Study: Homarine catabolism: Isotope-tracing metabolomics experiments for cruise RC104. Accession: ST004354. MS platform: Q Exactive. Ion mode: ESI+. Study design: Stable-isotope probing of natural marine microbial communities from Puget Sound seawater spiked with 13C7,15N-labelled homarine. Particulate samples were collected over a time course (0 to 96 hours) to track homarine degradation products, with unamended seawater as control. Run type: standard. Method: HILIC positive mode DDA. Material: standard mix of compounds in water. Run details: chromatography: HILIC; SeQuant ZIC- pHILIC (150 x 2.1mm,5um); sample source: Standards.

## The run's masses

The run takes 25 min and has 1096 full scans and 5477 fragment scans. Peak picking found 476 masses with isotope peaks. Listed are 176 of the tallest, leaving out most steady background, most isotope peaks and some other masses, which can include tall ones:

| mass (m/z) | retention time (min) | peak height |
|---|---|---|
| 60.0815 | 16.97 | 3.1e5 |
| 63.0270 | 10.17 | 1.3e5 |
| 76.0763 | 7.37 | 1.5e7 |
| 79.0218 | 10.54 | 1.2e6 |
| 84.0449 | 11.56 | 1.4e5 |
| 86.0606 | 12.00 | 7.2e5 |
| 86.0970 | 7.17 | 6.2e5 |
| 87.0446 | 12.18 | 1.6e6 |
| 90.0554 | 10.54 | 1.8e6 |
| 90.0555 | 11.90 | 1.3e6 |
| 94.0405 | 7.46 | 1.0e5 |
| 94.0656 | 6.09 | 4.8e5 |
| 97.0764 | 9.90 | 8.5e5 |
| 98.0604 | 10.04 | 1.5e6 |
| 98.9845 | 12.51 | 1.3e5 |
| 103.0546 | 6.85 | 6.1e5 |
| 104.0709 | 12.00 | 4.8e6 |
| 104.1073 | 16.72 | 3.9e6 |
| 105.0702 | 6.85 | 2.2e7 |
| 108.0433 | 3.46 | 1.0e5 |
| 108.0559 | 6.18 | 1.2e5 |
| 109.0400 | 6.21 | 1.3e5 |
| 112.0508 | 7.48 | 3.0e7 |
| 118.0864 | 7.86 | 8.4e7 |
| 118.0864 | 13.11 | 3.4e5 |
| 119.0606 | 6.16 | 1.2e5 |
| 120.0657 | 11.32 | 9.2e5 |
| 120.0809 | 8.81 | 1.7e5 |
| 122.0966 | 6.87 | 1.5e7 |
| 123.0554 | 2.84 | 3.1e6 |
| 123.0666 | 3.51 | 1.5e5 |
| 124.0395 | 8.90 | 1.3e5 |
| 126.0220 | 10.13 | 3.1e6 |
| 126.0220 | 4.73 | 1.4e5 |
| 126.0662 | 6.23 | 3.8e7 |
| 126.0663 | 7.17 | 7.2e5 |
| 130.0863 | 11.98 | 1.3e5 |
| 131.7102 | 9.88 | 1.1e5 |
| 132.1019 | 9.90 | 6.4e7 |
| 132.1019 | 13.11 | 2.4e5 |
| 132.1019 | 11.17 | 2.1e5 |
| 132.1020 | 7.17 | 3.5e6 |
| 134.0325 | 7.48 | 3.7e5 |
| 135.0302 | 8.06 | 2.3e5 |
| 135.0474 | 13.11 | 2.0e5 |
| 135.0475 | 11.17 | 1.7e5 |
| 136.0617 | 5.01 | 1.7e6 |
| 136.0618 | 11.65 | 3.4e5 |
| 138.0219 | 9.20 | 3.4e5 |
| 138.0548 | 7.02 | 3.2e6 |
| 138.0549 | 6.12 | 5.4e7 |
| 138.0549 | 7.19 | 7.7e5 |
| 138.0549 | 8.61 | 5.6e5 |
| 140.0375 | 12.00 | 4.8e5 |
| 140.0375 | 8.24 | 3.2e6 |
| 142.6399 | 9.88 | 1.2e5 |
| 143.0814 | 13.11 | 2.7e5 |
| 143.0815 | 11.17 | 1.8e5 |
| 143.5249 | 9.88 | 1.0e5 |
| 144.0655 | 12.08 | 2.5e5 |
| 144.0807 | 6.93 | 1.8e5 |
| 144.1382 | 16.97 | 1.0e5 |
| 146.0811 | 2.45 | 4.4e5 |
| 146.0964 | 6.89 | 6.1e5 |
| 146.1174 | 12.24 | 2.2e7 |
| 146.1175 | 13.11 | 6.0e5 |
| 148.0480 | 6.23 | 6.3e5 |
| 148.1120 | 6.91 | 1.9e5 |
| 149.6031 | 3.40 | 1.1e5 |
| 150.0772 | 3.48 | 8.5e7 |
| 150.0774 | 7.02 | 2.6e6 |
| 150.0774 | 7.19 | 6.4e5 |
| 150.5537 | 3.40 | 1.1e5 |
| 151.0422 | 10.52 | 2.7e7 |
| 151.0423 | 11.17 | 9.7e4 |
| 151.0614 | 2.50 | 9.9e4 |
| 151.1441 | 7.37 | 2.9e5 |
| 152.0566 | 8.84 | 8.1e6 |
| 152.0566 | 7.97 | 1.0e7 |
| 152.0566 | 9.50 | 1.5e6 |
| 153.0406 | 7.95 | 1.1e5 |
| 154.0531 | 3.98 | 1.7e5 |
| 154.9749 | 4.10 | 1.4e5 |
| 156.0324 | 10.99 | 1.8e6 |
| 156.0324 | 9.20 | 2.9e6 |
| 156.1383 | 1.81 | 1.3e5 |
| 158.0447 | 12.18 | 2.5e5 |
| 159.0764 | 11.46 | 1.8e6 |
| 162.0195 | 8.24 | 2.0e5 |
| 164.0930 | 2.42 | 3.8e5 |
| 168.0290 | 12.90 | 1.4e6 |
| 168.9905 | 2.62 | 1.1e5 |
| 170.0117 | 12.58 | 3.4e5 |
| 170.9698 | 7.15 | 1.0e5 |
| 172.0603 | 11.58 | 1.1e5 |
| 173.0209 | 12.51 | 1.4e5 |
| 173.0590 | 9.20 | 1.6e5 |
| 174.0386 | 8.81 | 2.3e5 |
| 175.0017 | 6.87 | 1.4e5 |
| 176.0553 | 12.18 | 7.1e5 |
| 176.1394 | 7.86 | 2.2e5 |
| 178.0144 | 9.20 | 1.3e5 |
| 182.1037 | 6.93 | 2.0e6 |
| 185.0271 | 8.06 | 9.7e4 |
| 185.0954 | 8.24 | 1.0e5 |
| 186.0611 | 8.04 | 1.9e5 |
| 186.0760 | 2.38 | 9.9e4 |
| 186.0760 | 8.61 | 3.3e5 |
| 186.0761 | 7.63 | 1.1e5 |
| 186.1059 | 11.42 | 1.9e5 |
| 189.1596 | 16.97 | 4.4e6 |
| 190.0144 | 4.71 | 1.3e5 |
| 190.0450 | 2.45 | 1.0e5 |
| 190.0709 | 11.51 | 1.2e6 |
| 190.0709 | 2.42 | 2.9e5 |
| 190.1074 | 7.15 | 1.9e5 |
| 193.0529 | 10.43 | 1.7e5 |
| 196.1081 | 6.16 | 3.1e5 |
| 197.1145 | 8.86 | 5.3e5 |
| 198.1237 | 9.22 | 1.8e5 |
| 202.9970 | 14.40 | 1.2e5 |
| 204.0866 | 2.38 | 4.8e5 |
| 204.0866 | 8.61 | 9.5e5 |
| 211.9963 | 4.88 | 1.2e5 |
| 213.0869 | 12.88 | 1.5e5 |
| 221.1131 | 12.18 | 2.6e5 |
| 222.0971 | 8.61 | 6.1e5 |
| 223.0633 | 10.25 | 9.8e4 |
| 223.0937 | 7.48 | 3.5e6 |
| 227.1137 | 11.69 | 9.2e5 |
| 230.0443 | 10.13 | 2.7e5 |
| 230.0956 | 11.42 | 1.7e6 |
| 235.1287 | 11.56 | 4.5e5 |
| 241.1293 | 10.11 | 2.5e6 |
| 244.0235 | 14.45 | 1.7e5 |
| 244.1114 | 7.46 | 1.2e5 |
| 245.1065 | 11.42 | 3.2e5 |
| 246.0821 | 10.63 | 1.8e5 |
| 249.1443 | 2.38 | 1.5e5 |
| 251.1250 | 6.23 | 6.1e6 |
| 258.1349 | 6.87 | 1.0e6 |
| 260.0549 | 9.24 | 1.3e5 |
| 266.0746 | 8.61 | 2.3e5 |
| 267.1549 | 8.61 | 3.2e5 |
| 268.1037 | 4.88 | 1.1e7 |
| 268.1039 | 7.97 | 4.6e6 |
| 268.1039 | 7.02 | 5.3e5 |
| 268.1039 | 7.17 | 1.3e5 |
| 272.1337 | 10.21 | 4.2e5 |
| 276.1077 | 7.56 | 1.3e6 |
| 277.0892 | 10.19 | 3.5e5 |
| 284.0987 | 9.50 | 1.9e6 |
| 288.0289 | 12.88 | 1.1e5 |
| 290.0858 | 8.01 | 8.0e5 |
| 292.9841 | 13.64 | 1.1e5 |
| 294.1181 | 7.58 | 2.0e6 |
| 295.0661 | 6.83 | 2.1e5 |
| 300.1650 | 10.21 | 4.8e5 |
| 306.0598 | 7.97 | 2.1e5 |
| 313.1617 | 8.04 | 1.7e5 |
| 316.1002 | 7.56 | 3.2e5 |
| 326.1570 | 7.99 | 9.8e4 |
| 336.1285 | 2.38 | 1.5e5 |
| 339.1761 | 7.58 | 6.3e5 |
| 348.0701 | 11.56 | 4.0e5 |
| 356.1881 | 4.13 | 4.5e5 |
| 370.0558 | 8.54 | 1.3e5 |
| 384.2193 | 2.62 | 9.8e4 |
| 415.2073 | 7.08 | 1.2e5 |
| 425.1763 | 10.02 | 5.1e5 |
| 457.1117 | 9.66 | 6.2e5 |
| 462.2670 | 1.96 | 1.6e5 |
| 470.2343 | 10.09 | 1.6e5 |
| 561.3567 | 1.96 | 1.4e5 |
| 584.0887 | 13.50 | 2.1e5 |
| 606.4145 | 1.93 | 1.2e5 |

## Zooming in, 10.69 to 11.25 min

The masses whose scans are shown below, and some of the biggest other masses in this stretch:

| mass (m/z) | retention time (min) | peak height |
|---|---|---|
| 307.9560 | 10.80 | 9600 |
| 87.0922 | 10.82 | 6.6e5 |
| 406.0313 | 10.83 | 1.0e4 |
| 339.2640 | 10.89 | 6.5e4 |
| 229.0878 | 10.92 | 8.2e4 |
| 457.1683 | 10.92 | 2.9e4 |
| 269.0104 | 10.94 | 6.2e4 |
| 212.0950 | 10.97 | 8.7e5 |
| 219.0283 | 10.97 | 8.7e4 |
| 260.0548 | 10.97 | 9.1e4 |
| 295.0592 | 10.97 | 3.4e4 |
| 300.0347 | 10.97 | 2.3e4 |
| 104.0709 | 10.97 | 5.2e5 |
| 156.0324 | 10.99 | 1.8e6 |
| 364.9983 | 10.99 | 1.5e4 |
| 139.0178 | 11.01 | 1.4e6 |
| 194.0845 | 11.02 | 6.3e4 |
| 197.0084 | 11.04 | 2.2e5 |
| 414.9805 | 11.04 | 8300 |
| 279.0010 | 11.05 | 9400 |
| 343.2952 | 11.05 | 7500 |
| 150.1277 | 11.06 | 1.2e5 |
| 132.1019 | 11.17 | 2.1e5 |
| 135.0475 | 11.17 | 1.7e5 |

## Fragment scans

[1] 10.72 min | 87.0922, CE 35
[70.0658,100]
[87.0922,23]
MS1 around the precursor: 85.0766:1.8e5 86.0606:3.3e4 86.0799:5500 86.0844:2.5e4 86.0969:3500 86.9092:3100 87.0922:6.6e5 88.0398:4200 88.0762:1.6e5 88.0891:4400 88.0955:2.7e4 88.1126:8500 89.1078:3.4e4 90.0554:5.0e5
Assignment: Likely formula C4H10N2 ([M+H]+, ion C4H11N2+).
Ranked candidates for C4H10N2 [M+H]+: 2-methylprop-1-ene-1,1-diamine, CC(C)=C(N)N, p=0.11 | 1-imino-2-methylpropan-2-amine, CC(C)(N)C=N, p=0.04 | but-3-ene-1,1-diamine, C=CCC(N)N, p=0.04 | 2-(methylideneamino)propan-2-amine, C=NC(C)(C)N, p=0.04 | pyrrolidin-3-amine, NC1CCNC1, p=0.03 | none of these, p=0.74
Peak assignments: m/z 87.0922 precursor | m/z 70.0658 C4H8N+

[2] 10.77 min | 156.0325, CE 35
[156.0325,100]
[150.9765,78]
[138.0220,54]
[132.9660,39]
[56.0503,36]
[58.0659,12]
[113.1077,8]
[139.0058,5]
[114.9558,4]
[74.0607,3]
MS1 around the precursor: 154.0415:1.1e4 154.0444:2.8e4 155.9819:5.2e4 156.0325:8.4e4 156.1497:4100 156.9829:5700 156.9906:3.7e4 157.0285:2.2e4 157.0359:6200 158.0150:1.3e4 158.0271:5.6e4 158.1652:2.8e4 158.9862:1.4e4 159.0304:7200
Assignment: Likely formula C3H9NO4S ([M+H]+, ion C3H10NO4S+).

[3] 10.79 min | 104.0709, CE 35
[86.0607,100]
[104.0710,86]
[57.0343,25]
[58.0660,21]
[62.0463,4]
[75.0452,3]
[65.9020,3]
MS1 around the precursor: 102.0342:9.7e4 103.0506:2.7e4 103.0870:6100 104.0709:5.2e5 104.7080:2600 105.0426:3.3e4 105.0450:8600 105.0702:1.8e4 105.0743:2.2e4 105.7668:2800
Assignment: [M+H]+ of C4H9NO2, probably 3-aminoisobutanoic acid, CC(CN)C(=O)O.
Ranked candidates for C4H9NO2 [M+H]+: 3-aminoisobutanoic acid, CC(CN)C(=O)O, p=0.80 | none of these, p=0.20
Peak assignments: m/z 104.0710 precursor | m/z 86.0607 C4H8NO+ | m/z 58.0660 C3H8N+ | m/z 57.0343 C3H5O+

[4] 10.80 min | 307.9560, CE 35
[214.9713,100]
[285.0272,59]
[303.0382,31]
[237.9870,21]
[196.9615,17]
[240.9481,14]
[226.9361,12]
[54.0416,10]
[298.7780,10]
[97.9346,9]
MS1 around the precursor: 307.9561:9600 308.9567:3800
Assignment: Likely inorganic or metal-containing ion.

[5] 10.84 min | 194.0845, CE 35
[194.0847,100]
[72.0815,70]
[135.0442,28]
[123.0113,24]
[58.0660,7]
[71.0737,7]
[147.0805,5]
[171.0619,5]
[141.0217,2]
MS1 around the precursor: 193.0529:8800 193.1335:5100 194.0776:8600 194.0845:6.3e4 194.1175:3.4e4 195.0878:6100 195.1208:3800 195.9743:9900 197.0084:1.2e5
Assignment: Best ion formula, uncertain: C7H16NO3S+.
Peak assignments: m/z 194.0847 precursor | m/z 123.0113 C3H7O3S+ | m/z 72.0815 C4H10N+ | m/z 58.0660 C3H8N+

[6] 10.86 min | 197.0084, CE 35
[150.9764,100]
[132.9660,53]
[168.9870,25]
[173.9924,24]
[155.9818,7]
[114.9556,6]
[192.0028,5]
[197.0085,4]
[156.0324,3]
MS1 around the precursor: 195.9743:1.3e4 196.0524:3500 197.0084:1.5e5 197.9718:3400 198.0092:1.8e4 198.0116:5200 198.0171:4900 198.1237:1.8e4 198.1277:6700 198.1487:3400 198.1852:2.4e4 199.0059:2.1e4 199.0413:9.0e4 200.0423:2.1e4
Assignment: Likely inorganic or metal-containing ion.

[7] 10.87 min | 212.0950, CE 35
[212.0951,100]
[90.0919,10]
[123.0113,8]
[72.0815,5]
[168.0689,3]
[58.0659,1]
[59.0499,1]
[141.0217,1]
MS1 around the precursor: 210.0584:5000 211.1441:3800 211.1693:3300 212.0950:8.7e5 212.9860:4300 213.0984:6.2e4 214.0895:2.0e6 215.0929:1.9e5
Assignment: Ion formula C7H18NO4S+; adduct and structure open.
Peak assignments: m/z 212.0951 precursor | m/z 168.0689 C5H14NO3S+ | m/z 141.0217 C3H9O4S+ | m/z 123.0113 C3H7O3S+ | m/z 90.0919 C4H12NO+ | m/z 72.0815 C4H10N+ | m/z 59.0499 C3H7O+ | m/z 58.0659 C3H8N+

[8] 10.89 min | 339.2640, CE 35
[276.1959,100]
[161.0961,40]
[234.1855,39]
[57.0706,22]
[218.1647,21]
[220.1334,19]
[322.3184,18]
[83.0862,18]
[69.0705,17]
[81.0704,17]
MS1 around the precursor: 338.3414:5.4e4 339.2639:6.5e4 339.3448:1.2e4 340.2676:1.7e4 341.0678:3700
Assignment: Formula candidates: C19H35N2O3+ 0.73. If right, neutral C19H34N2O3, [M+H]+. Under C19H35N2O3+: fragment formulas: 276.1959 C17H26NO2+, 234.1855 C15H24NO+, 161.0961 C11H13O+, 83.0862 C6H11+, 81.0704 C6H9+, 69.0705 C5H9+, 57.0706 C4H9+. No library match.

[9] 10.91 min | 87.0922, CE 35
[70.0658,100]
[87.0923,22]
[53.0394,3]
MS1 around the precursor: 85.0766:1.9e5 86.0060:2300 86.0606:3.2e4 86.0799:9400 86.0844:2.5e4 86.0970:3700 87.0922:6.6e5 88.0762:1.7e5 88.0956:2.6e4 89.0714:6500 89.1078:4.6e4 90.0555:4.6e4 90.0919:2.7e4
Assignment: Likely formula C4H10N2 ([M+H]+, ion C4H11N2+).
Ranked candidates for C4H10N2 [M+H]+: 2-methylprop-1-ene-1,1-diamine, CC(C)=C(N)N, p=0.11 | 1-imino-2-methylpropan-2-amine, CC(C)(N)C=N, p=0.04 | but-3-ene-1,1-diamine, C=CCC(N)N, p=0.04 | 2-(methylideneamino)propan-2-amine, C=NC(C)(C)N, p=0.04 | pyrrolidin-3-amine, NC1CCNC1, p=0.03 | none of these, p=0.74
Peak assignments: m/z 87.0923 precursor | m/z 70.0658 C4H8N+

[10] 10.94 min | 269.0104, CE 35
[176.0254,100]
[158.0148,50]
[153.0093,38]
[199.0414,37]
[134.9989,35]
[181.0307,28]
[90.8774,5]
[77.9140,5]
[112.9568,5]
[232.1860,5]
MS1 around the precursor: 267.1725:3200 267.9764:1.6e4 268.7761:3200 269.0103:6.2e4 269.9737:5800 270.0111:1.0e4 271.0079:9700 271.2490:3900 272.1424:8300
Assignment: Likely metal adduct ion.

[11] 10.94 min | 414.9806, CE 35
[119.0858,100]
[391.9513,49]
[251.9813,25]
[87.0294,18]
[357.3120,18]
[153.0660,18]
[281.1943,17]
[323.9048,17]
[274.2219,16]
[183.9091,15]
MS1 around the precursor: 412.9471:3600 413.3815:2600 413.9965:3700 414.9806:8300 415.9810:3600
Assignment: Fragments with one fitting formula: 153.0660 C7H9N2O2+, 119.0858 C9H11+. No confident formula. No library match.

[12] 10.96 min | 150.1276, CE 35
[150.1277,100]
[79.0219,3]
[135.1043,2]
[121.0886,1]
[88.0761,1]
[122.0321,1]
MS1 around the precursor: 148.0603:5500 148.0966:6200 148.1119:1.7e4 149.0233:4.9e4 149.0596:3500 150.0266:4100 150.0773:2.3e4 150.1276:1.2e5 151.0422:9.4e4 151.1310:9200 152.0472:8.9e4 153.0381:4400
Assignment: Best ion formula, uncertain: C10H16N+.

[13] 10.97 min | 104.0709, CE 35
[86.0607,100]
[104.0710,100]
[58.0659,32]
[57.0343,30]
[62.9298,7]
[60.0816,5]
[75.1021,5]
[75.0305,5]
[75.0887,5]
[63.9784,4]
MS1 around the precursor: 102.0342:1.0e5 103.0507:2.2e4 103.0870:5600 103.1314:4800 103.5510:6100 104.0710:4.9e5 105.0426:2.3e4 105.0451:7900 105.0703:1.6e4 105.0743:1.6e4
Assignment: [M+H]+ of C4H9NO2, probably 3-aminoisobutanoic acid, CC(CN)C(=O)O.
Ranked candidates for C4H9NO2 [M+H]+: 3-aminoisobutanoic acid, CC(CN)C(=O)O, p=0.79 | none of these, p=0.21
Peak assignments: m/z 104.0710 precursor | m/z 86.0607 C4H8NO+ | m/z 60.0816 C3H10N+ | m/z 58.0659 C3H8N+ | m/z 57.0343 C3H5O+

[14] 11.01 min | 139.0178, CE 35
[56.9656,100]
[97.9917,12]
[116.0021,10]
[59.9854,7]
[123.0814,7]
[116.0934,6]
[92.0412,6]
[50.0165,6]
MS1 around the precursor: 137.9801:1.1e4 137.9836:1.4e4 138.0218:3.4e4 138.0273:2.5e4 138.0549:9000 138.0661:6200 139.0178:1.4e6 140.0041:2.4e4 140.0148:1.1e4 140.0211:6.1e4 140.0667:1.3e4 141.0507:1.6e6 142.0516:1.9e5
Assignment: Probably not a sample metabolite as such: calcium adduct ion, CaC4H7N2O+. A better scan would help confirm this.

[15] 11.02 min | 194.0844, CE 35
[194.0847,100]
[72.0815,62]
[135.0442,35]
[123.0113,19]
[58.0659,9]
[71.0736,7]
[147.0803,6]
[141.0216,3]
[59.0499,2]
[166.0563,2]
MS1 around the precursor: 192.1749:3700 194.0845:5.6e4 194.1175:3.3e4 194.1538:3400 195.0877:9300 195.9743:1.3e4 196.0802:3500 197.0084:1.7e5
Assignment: Best ion formula, uncertain: C7H16NO3S+.
Peak assignments: m/z 194.0847 precursor | m/z 123.0113 C3H7O3S+ | m/z 72.0815 C4H10N+ | m/z 58.0659 C3H8N+

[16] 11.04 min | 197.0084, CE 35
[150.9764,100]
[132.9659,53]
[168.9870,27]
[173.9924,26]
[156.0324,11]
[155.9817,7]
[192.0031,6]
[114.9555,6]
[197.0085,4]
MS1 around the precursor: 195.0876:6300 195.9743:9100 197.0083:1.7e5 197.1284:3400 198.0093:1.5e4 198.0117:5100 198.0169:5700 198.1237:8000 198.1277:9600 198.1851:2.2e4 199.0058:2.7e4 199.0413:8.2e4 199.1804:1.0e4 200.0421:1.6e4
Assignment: Likely inorganic or metal-containing ion.

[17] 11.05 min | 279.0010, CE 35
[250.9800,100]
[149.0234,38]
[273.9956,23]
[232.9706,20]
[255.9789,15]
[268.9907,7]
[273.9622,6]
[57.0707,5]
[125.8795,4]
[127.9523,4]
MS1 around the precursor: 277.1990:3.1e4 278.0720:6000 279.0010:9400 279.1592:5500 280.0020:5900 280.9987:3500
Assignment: Likely inorganic or metal-containing ion.

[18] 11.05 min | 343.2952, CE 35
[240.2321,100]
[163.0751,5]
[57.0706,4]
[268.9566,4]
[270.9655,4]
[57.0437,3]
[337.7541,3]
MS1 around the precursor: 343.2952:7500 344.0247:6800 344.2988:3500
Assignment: Best ion formula, uncertain: C19H39N2O3+.
Peak assignments: m/z 240.2321 C15H30NO+ | m/z 163.0751 C10H11O2+ | m/z 57.0706 C4H9+

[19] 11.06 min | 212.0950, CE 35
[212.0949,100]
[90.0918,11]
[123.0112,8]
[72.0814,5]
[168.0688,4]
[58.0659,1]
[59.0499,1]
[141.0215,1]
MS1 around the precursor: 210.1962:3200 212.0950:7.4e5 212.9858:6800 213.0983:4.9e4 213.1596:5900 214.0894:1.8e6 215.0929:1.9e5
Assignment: Ion formula C7H18NO4S+; adduct and structure open. Class: Organic sulfonic acids and derivatives.
Peak assignments: m/z 212.0949 precursor | m/z 168.0688 C5H14NO3S+ | m/z 141.0215 C3H9O4S+ | m/z 123.0112 C3H7O3S+ | m/z 90.0918 C4H12NO+ | m/z 72.0814 C4H10N+ | m/z 59.0499 C3H7O+ | m/z 58.0659 C3H8N+

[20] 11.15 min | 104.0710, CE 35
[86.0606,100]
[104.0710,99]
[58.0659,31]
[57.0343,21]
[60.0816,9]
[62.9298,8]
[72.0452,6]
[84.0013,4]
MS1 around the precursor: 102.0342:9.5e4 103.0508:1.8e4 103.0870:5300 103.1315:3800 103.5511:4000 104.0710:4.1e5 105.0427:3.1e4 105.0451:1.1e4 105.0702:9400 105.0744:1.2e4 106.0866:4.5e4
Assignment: [M+H]+ of C4H9NO2, probably 3-aminoisobutanoic acid, CC(CN)C(=O)O.
Ranked candidates for C4H9NO2 [M+H]+: 3-aminoisobutanoic acid, CC(CN)C(=O)O, p=0.79 | none of these, p=0.21
Peak assignments: m/z 104.0710 precursor | m/z 86.0606 C4H8NO+ | m/z 72.0452 C3H6NO+ | m/z 60.0816 C3H10N+ | m/z 58.0659 C3H8N+ | m/z 57.0343 C3H5O+

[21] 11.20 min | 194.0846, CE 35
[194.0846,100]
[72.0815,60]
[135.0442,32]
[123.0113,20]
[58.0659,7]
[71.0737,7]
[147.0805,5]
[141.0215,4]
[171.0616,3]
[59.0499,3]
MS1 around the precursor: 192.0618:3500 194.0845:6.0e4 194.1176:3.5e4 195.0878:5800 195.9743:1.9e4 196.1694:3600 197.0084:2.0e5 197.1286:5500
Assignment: Best ion formula, uncertain: C7H16NO3S+.
Peak assignments: m/z 194.0846 precursor | m/z 123.0113 C3H7O3S+ | m/z 72.0815 C4H10N+ | m/z 59.0499 C3H7O+ | m/z 58.0659 C3H8N+

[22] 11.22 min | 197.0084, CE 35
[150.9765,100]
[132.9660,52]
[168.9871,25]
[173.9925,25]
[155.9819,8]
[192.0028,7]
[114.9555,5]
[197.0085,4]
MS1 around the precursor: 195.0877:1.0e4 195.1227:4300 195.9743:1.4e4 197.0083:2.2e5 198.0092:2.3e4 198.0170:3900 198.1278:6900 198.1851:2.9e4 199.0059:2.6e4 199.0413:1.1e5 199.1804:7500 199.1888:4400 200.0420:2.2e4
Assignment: Likely inorganic or metal-containing ion.

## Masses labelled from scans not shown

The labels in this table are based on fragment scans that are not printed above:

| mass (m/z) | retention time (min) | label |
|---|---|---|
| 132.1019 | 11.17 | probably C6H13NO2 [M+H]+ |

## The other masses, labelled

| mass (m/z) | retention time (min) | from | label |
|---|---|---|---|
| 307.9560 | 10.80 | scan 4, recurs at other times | probably an inorganic or metal-containing ion (perhaps background, or a peak's tail) |
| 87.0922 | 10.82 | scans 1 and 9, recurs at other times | probably C4H10N2 [M+H]+ (perhaps background, or a peak's tail) |
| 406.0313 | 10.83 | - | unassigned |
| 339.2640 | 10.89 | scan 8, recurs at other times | unassigned (perhaps background, or a peak's tail) |
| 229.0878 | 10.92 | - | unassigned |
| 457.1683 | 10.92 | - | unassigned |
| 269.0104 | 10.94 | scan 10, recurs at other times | probably a metal adduct ion (perhaps background, or a peak's tail) |
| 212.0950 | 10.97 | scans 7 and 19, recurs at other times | C7H18NO4S+ (perhaps background, or a peak's tail) |
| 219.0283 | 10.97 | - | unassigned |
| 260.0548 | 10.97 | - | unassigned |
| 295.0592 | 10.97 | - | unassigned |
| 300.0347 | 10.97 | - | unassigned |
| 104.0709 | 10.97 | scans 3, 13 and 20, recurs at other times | likely 3-aminoisobutanoic acid, C4H9NO2 [M+H]+ (perhaps background, or a peak's tail) |
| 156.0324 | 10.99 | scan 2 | probably C3H9NO4S [M+H]+ |
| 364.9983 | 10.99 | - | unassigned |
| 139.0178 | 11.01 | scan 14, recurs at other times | probably a calcium adduct ion (perhaps background, or a peak's tail) |
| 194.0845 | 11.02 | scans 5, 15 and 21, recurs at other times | tentatively C7H16NO3S+ (perhaps background, or a peak's tail) |
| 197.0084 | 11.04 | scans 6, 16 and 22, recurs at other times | probably an inorganic or metal-containing ion (perhaps background, or a peak's tail) |
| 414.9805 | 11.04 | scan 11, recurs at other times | unassigned (perhaps background, or a peak's tail) |
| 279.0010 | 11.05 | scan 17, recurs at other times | probably an inorganic or metal-containing ion (perhaps background, or a peak's tail) |
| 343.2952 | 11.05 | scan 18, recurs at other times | tentatively C19H39N2O3+ (perhaps background, or a peak's tail) |
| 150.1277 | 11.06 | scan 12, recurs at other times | tentatively C10H16N+ (perhaps background, or a peak's tail) |
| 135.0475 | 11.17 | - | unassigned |